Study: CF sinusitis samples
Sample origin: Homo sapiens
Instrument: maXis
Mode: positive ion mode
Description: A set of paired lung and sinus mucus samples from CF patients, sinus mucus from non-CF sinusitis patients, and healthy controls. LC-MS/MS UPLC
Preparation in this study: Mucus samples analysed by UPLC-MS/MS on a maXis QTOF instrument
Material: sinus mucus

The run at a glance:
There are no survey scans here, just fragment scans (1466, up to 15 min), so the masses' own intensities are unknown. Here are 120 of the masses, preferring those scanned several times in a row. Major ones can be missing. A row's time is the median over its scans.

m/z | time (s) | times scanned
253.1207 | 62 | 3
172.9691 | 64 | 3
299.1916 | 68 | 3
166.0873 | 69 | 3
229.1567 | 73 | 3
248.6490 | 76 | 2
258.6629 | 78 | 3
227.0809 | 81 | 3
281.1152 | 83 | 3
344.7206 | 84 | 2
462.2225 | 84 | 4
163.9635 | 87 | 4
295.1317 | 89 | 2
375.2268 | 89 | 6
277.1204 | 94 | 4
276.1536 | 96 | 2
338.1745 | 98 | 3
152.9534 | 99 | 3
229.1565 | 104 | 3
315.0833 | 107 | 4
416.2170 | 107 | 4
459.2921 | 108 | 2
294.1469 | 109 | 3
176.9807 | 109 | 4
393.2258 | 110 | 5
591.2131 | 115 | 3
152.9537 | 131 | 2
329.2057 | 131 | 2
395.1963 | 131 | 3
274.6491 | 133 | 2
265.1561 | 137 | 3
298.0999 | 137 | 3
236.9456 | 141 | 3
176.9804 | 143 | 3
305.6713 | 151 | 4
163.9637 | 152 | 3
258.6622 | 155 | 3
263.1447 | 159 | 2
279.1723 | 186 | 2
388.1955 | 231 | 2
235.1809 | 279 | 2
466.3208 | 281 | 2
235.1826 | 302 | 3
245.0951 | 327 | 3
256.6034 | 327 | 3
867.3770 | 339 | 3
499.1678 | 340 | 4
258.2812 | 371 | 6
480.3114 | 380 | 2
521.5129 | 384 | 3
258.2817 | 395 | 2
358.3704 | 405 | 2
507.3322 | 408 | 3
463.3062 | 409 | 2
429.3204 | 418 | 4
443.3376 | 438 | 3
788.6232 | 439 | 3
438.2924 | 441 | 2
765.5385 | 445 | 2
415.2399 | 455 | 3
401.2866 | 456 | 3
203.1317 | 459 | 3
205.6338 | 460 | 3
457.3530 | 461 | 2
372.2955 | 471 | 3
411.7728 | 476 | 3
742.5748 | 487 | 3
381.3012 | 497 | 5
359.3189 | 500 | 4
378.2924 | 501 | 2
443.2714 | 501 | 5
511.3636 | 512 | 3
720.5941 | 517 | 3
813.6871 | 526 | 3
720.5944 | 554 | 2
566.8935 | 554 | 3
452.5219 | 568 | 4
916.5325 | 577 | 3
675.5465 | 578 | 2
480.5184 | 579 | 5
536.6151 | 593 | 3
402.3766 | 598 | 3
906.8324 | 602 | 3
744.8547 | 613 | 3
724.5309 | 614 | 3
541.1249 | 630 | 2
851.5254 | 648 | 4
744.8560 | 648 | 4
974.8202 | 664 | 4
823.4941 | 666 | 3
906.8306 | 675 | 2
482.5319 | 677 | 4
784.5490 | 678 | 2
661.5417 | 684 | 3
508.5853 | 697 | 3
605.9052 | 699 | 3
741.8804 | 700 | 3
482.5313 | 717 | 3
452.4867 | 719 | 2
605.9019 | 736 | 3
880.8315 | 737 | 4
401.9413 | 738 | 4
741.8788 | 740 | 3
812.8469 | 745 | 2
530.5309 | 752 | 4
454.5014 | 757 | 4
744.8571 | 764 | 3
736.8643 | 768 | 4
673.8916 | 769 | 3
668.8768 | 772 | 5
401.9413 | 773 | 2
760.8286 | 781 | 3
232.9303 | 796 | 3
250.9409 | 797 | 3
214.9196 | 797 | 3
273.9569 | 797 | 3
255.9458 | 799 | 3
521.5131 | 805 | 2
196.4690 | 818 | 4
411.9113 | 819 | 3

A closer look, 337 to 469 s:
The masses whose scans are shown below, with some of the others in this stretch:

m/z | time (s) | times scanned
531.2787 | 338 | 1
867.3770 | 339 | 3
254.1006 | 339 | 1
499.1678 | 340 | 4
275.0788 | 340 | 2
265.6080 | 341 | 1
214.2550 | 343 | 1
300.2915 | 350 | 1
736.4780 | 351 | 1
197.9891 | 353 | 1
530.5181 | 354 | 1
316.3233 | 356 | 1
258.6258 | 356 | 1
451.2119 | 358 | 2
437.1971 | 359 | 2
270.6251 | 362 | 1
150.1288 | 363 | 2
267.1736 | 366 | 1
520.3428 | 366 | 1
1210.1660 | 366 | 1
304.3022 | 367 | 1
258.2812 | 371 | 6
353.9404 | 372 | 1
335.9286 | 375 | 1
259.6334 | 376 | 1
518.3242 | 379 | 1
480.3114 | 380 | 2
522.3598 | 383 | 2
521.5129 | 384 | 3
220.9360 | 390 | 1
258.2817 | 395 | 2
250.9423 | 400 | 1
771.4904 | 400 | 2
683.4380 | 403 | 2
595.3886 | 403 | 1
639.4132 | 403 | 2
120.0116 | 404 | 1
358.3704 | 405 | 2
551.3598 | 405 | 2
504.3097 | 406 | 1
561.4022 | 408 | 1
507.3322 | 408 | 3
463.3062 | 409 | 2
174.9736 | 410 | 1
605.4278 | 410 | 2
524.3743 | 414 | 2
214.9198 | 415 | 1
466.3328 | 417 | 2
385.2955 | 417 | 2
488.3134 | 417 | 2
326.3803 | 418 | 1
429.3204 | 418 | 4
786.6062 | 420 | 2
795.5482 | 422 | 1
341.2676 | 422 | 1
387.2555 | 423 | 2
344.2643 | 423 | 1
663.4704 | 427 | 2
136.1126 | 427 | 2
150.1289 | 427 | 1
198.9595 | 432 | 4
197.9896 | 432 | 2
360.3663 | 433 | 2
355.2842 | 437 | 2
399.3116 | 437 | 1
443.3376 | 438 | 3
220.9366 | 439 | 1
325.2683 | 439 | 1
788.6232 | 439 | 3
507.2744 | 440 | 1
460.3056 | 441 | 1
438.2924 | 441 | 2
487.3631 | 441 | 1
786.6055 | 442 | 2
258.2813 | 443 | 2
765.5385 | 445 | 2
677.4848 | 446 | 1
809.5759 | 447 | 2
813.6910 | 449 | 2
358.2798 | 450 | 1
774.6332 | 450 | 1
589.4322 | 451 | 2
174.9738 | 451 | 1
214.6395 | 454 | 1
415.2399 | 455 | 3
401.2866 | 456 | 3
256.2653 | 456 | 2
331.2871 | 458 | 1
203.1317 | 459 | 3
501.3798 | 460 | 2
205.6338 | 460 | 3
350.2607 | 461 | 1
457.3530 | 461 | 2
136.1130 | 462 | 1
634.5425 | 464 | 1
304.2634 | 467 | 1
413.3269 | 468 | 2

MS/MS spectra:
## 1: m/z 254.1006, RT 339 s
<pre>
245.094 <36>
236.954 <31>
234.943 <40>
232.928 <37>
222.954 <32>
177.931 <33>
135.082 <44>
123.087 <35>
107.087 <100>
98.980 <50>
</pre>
Unknown.

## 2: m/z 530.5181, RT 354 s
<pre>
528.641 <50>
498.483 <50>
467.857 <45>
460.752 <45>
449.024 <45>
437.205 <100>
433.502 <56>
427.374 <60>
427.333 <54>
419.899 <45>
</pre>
Reads as inorganic or metal-containing ion. Estimated probability 0.65.

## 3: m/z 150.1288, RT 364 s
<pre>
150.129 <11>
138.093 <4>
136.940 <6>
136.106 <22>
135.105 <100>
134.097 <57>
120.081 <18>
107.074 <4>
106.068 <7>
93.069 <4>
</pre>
Ion formula C10H16N+; adduct and structure open. Estimated probability 1.00. Class: Pyridines and derivatives.
Peak formulas, by exact mass:
- 120.081: C8H10N+ loss of C2H6
- 134.097: C9H12N+ loss of CH4
- 135.105: C9H13N+•
- 150.129: C10H16N+ precursor

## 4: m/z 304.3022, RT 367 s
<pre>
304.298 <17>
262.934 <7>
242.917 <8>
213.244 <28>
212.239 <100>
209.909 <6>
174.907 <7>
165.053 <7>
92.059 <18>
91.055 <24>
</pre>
Ion formula C21H38N+; adduct and structure open. Estimated probability 1.00. Class: Benzene and substituted derivatives.
Peak formulas, by exact mass:
- 91.055: C7H7+
- 212.239: C14H30N+ loss of C7H8

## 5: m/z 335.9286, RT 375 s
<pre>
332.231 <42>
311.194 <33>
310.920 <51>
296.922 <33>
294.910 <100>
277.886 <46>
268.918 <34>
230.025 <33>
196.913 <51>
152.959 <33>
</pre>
Reads as inorganic or metal-containing ion. Estimated probability 0.65.

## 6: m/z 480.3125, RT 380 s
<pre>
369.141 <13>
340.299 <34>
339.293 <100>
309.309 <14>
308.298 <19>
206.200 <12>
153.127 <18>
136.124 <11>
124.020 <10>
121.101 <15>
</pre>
LPE 18:1, C23H46NO7P, [M+H]+; lysophosphatidylethanolamine by its class-specific fragments.
Peak formulas, by exact mass:
- 121.101: C9H13+

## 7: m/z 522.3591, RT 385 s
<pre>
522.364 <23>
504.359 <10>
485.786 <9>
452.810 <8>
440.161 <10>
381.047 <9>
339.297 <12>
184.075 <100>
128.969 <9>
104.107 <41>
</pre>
LPC 18:1, C26H52NO7P, [M+H]+; lysophosphatidylcholine by its class-specific fragments.
Peak formulas, by exact mass:
- 104.107: C5H14NO+
- 184.075: C5H15NO4P+

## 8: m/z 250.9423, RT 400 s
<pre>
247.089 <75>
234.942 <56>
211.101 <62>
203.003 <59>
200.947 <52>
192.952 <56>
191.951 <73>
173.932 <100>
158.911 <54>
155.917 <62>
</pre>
Reads as inorganic or metal-containing ion. Estimated probability 0.65.

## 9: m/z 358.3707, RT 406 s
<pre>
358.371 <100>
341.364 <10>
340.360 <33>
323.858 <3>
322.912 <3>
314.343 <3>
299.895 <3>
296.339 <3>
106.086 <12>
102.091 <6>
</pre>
Ion formula C22H48NO2+; adduct and structure open. Estimated probability 0.98.
Peak formulas, by exact mass:
- 106.086: C4H12NO2+
- 314.343: C20H44NO+ loss of C2H4O
- 340.360: C22H46NO+ loss of H2O
- 358.371: C22H48NO2+ precursor

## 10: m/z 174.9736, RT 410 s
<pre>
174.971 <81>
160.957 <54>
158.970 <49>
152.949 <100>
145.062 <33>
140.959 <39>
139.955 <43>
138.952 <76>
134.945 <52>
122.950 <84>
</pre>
Reads as inorganic or metal-containing ion. Estimated probability 0.65.

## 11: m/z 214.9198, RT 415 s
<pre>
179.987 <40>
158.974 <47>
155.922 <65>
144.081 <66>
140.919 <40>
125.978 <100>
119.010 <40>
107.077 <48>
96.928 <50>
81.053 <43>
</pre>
Reads as inorganic or metal-containing ion. Estimated probability 0.65.

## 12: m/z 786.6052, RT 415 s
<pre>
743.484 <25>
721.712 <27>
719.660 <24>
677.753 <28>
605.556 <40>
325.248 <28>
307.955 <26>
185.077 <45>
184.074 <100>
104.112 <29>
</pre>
Fragments are those of a phosphatidylcholine. Mass fits PC 36:2, C44H84NO8P, as [M+H]+.
Peak formulas, by exact mass:
- 184.074: C5H15NO4P+
- 605.556: C39H73O4+

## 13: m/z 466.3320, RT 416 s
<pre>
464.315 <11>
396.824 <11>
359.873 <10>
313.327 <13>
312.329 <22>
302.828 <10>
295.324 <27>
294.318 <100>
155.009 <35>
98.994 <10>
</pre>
Ion formula C23H49NO6P+; adduct and structure open. Estimated probability 0.98. Class: Glycerophospholipids.
Peak formulas, by exact mass:
- 294.318: C20H40N+
- 312.329: C20H42NO+

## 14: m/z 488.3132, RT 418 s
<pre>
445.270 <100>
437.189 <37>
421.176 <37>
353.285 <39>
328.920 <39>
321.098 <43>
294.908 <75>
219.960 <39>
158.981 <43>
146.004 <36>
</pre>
Tentative composition C23H48NNaO6P+. This scan alone may not settle the call. Much of the strong signal is not assigned to this ion.

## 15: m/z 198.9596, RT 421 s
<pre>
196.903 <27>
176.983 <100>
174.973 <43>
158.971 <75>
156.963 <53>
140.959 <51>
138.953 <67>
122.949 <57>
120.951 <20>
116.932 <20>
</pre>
Reads as inorganic or metal-containing ion. Estimated probability 0.80.

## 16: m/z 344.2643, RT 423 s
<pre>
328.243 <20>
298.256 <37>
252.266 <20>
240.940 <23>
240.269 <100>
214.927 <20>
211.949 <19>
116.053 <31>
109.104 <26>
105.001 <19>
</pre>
Candidate ion formulas, none certain: C19H38NO2S+, score 0.24.

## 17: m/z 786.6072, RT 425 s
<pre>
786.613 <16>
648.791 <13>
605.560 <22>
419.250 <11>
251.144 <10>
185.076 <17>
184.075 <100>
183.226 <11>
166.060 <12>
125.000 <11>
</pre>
phosphatidylcholine; PC 36:2; C44H84NO8P; [M+H]+.
Peak formulas, by exact mass:
- 125.000: C2H6O4P+
- 184.075: C5H15NO4P+
- 251.144: C18H19O+
- 605.560: C42H71NO+•
- 786.613: C44H85NO8P+ precursor

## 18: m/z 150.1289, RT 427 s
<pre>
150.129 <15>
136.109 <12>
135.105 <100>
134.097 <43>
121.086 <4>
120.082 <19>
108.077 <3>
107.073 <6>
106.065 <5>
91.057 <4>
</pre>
Ion formula C10H16N+; adduct and structure open. Estimated probability 1.00. Class: Pyridines and derivatives.
Peak formulas, by exact mass:
- 106.065: C7H8N+ loss of C3H8
- 120.082: C8H10N+ loss of C2H6
- 134.097: C9H12N+ loss of CH4
- 135.105: C9H13N+•
- 150.129: C10H16N+ precursor

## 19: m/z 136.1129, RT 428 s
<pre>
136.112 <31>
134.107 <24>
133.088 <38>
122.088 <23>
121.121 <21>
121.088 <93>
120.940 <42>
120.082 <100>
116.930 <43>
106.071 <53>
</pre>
Ion formula C9H14N+; adduct and structure open.

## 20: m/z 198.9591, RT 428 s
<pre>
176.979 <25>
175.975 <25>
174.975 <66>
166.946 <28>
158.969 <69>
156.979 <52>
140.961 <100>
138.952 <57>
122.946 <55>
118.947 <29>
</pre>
Reads as inorganic or metal-containing ion. Estimated probability 0.65.

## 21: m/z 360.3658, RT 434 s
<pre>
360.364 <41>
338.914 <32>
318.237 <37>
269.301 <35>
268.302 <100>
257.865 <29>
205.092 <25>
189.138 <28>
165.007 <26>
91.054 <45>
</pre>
Tentatively Cetalkonium, CCCCCCCCCCCCCCCC[N+](C)(C)Cc1ccccc1 or a related isomer (C25H46N, [M]+). Much of the strong signal is not assigned to this ion.

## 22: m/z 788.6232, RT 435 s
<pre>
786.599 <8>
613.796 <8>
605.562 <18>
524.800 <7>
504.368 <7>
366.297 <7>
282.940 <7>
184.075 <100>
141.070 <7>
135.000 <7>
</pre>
phosphatidylcholine; PC 36:1; C44H86NO8P; [M+H]+.
Peak formulas, by exact mass:
- 141.070: C11H9+
- 184.075: C5H15NO4P+

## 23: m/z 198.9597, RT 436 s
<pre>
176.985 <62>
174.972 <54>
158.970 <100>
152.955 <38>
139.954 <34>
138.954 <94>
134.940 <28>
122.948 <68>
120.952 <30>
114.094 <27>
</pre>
Reads as inorganic or metal-containing ion. Estimated probability 0.65.

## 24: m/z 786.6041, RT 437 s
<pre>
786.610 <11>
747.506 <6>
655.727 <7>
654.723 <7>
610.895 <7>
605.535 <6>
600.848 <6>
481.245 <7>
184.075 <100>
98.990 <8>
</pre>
PC 36:2, C44H84NO8P, [M+H]+; phosphatidylcholine by its class-specific fragments.
Peak formulas, by exact mass:
- 184.075: C5H15NO4P+
- 786.610: C44H85NO8P+ precursor

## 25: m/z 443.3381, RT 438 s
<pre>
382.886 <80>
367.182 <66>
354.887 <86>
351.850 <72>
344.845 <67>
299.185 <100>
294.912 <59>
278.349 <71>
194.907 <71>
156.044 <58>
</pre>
No confident match or formula.

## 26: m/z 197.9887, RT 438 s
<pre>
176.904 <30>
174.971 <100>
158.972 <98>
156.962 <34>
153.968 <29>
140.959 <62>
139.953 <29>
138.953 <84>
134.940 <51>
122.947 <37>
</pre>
Reads as inorganic or metal-containing ion. Estimated probability 0.80.

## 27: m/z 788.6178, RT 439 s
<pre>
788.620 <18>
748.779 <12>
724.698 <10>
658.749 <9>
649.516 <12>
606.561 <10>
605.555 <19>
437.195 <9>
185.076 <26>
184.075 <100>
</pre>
PC 36:1, C44H86NO8P, [M+H]+; phosphatidylcholine by its class-specific fragments.
Peak formulas, by exact mass:
- 184.075: C5H15NO4P+
- 605.555: C39H73O4+
- 788.620: C44H87NO8P+ precursor

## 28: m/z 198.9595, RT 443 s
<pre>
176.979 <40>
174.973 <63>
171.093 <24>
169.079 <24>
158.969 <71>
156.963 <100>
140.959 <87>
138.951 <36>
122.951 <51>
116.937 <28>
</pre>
Reads as inorganic or metal-containing ion. Estimated probability 0.80.

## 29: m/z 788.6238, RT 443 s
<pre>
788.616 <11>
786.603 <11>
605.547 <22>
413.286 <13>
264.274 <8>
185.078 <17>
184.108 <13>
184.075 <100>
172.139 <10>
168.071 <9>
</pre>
PC 36:1, C44H86NO8P, [M+H]+; phosphatidylcholine by its class-specific fragments.
Peak formulas, by exact mass:
- 184.075: C5H15NO4P+
- 788.616: C44H87NO8P+ precursor

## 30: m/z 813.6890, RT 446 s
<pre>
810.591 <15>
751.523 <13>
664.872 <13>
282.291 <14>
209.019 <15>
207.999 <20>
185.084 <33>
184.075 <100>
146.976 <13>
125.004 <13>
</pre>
Fragments are those of a sphingomyelin. Mass fits SM 42:2;O2, C47H93N2O6P, as [M+H]+. Sum composition; the individual chains are not resolved.
Peak formulas, by exact mass:
- 184.075: C5H15NO4P+
- 185.084: C12H11NO+•

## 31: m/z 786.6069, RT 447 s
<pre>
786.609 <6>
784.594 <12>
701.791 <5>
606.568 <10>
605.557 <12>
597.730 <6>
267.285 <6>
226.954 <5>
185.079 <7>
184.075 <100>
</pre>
Fragments are those of a phosphatidylcholine. Mass fits PC 36:2, C44H84NO8P, as [M+H]+.
Peak formulas, by exact mass:
- 184.075: C5H15NO4P+
- 786.609: C44H85NO8P+ precursor

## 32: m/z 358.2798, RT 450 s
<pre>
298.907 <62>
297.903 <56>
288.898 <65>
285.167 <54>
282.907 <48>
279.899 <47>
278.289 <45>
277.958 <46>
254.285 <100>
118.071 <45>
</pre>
Unassigned.

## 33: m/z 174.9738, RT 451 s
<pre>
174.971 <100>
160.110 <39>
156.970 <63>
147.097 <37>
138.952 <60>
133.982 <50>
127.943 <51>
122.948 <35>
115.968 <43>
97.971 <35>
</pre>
Reads as inorganic or metal-containing ion. Estimated probability 0.65.

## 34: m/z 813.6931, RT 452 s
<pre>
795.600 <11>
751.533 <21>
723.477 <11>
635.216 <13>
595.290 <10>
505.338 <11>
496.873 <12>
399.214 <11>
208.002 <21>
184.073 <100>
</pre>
Tentative composition C47H94N2O6P+. This scan alone may not settle the call.

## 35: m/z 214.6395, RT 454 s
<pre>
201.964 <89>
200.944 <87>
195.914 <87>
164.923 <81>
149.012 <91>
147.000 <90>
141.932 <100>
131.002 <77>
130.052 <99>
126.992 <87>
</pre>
Reads as inorganic or metal-containing ion. Estimated probability 0.65.

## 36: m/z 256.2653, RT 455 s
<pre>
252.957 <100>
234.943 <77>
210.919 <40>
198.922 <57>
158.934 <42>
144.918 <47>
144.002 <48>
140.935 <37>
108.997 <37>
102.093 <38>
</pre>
Tentative composition C16H34NO+. This scan alone may not settle the call. Much of the strong signal is not assigned to this ion.

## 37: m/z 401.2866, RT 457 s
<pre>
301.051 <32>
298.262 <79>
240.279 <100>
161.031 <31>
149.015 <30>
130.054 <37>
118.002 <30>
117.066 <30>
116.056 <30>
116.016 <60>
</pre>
No annotation.

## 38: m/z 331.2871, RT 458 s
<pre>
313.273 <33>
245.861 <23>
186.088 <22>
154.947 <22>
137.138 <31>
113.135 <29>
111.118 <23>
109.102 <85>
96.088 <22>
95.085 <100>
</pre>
A weak lead: MG 16:0, C19H38O4, [M+H]+. Much of the strong signal is not assigned to this ion.

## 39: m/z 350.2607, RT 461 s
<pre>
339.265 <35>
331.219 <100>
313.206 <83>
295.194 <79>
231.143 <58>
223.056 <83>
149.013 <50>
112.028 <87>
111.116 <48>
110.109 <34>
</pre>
No annotation.

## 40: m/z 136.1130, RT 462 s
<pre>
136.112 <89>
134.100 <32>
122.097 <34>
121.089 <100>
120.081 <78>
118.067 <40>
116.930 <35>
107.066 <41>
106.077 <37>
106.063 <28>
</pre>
Ion formula C9H14N+; adduct and structure open. This scan alone may not settle the call.

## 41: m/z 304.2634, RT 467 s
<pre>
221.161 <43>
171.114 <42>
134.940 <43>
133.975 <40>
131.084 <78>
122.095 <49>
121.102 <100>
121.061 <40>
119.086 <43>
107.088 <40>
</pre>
Tentative composition C18H35NNaO+. Another ion of the same compound would help confirm this. Much of the strong signal is not assigned to this ion.

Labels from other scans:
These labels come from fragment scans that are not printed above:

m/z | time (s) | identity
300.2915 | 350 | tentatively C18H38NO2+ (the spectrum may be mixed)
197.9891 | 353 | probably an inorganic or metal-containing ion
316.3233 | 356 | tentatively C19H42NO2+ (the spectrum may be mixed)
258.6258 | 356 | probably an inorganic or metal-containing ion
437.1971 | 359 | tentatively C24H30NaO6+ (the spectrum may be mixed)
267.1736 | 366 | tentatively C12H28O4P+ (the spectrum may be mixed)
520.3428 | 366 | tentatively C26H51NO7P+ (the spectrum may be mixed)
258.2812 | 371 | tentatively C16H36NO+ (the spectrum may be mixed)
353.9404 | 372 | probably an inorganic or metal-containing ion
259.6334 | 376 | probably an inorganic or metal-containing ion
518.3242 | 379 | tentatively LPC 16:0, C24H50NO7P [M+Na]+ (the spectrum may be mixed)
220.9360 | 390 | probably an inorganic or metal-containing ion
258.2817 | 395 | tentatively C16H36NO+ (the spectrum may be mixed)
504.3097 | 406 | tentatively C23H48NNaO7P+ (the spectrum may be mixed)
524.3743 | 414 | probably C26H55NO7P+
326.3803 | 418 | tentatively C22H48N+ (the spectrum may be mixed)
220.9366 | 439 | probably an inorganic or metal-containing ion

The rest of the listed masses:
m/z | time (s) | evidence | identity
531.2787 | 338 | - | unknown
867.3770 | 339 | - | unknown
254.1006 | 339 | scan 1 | unknown
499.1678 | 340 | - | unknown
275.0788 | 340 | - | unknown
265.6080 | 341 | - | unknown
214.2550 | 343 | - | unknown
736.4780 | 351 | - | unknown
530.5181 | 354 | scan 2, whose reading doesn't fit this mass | unknown
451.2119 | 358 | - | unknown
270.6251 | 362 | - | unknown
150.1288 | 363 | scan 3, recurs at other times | C10H16N+ (perhaps background, or a peak's tail)
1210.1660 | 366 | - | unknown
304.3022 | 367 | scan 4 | C21H38N+
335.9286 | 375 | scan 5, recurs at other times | probably an inorganic or metal-containing ion (perhaps background, or a peak's tail)
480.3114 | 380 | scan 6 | LPE 18:1, C23H46NO7P [M+H]+
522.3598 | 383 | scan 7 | LPC 18:1, C26H52NO7P [M+H]+
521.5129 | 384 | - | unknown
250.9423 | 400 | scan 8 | probably an inorganic or metal-containing ion
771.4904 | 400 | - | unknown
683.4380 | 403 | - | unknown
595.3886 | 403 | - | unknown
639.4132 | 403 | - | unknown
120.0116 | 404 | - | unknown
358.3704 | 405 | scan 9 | C22H48NO2+
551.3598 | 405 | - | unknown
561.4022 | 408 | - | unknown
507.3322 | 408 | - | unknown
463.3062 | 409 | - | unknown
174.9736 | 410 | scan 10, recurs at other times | probably an inorganic or metal-containing ion (perhaps background, or a peak's tail)
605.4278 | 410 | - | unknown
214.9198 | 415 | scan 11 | probably an inorganic or metal-containing ion
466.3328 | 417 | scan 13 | C23H49NO6P+
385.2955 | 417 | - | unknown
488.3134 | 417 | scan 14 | tentatively C23H48NNaO6P+ (the spectrum may be mixed)
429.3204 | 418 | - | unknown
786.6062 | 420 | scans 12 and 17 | PC 36:2, C44H84NO8P [M+H]+
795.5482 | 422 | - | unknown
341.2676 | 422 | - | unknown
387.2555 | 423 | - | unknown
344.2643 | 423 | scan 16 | unknown
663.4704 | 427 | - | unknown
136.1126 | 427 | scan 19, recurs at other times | probably C9H14N+ (perhaps background, or a peak's tail)
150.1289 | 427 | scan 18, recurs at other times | C10H16N+ (perhaps background, or a peak's tail)
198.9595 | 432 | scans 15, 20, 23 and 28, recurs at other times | probably an inorganic or metal-containing ion (perhaps background, or a peak's tail)
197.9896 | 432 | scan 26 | probably an inorganic or metal-containing ion
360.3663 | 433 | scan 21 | tentatively Cetalkonium or an isomer, C25H46N [M]+ (the spectrum may be mixed), usually a lab contaminant
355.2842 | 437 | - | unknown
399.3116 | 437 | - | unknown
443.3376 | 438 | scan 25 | unknown
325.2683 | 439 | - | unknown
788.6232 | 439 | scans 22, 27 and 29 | PC 36:1, C44H86NO8P [M+H]+
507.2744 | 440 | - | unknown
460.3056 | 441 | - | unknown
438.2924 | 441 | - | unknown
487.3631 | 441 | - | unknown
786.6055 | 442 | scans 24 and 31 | PC 36:2, C44H84NO8P [M+H]+
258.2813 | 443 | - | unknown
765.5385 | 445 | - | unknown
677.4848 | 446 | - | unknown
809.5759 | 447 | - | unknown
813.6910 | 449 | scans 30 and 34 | SM 42:2;O2, C47H93N2O6P [M+H]+
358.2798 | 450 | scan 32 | unknown
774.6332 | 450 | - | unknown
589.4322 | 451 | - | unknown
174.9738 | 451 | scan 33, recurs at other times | probably an inorganic or metal-containing ion (perhaps background, or a peak's tail)
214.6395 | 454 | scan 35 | probably an inorganic or metal-containing ion
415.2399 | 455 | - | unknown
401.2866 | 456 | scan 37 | unknown
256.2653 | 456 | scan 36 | tentatively C16H34NO+ (the spectrum may be mixed)
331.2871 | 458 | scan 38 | tentatively MG 16:0, C19H38O4 [M+H]+ (the spectrum may be mixed)
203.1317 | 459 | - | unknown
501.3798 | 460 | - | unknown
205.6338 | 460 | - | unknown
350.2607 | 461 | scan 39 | unknown
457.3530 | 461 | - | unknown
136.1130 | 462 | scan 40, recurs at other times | probably C9H14N+ (perhaps background, or a peak's tail)
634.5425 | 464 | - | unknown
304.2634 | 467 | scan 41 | tentatively C18H35NNaO+ (the spectrum may be mixed)
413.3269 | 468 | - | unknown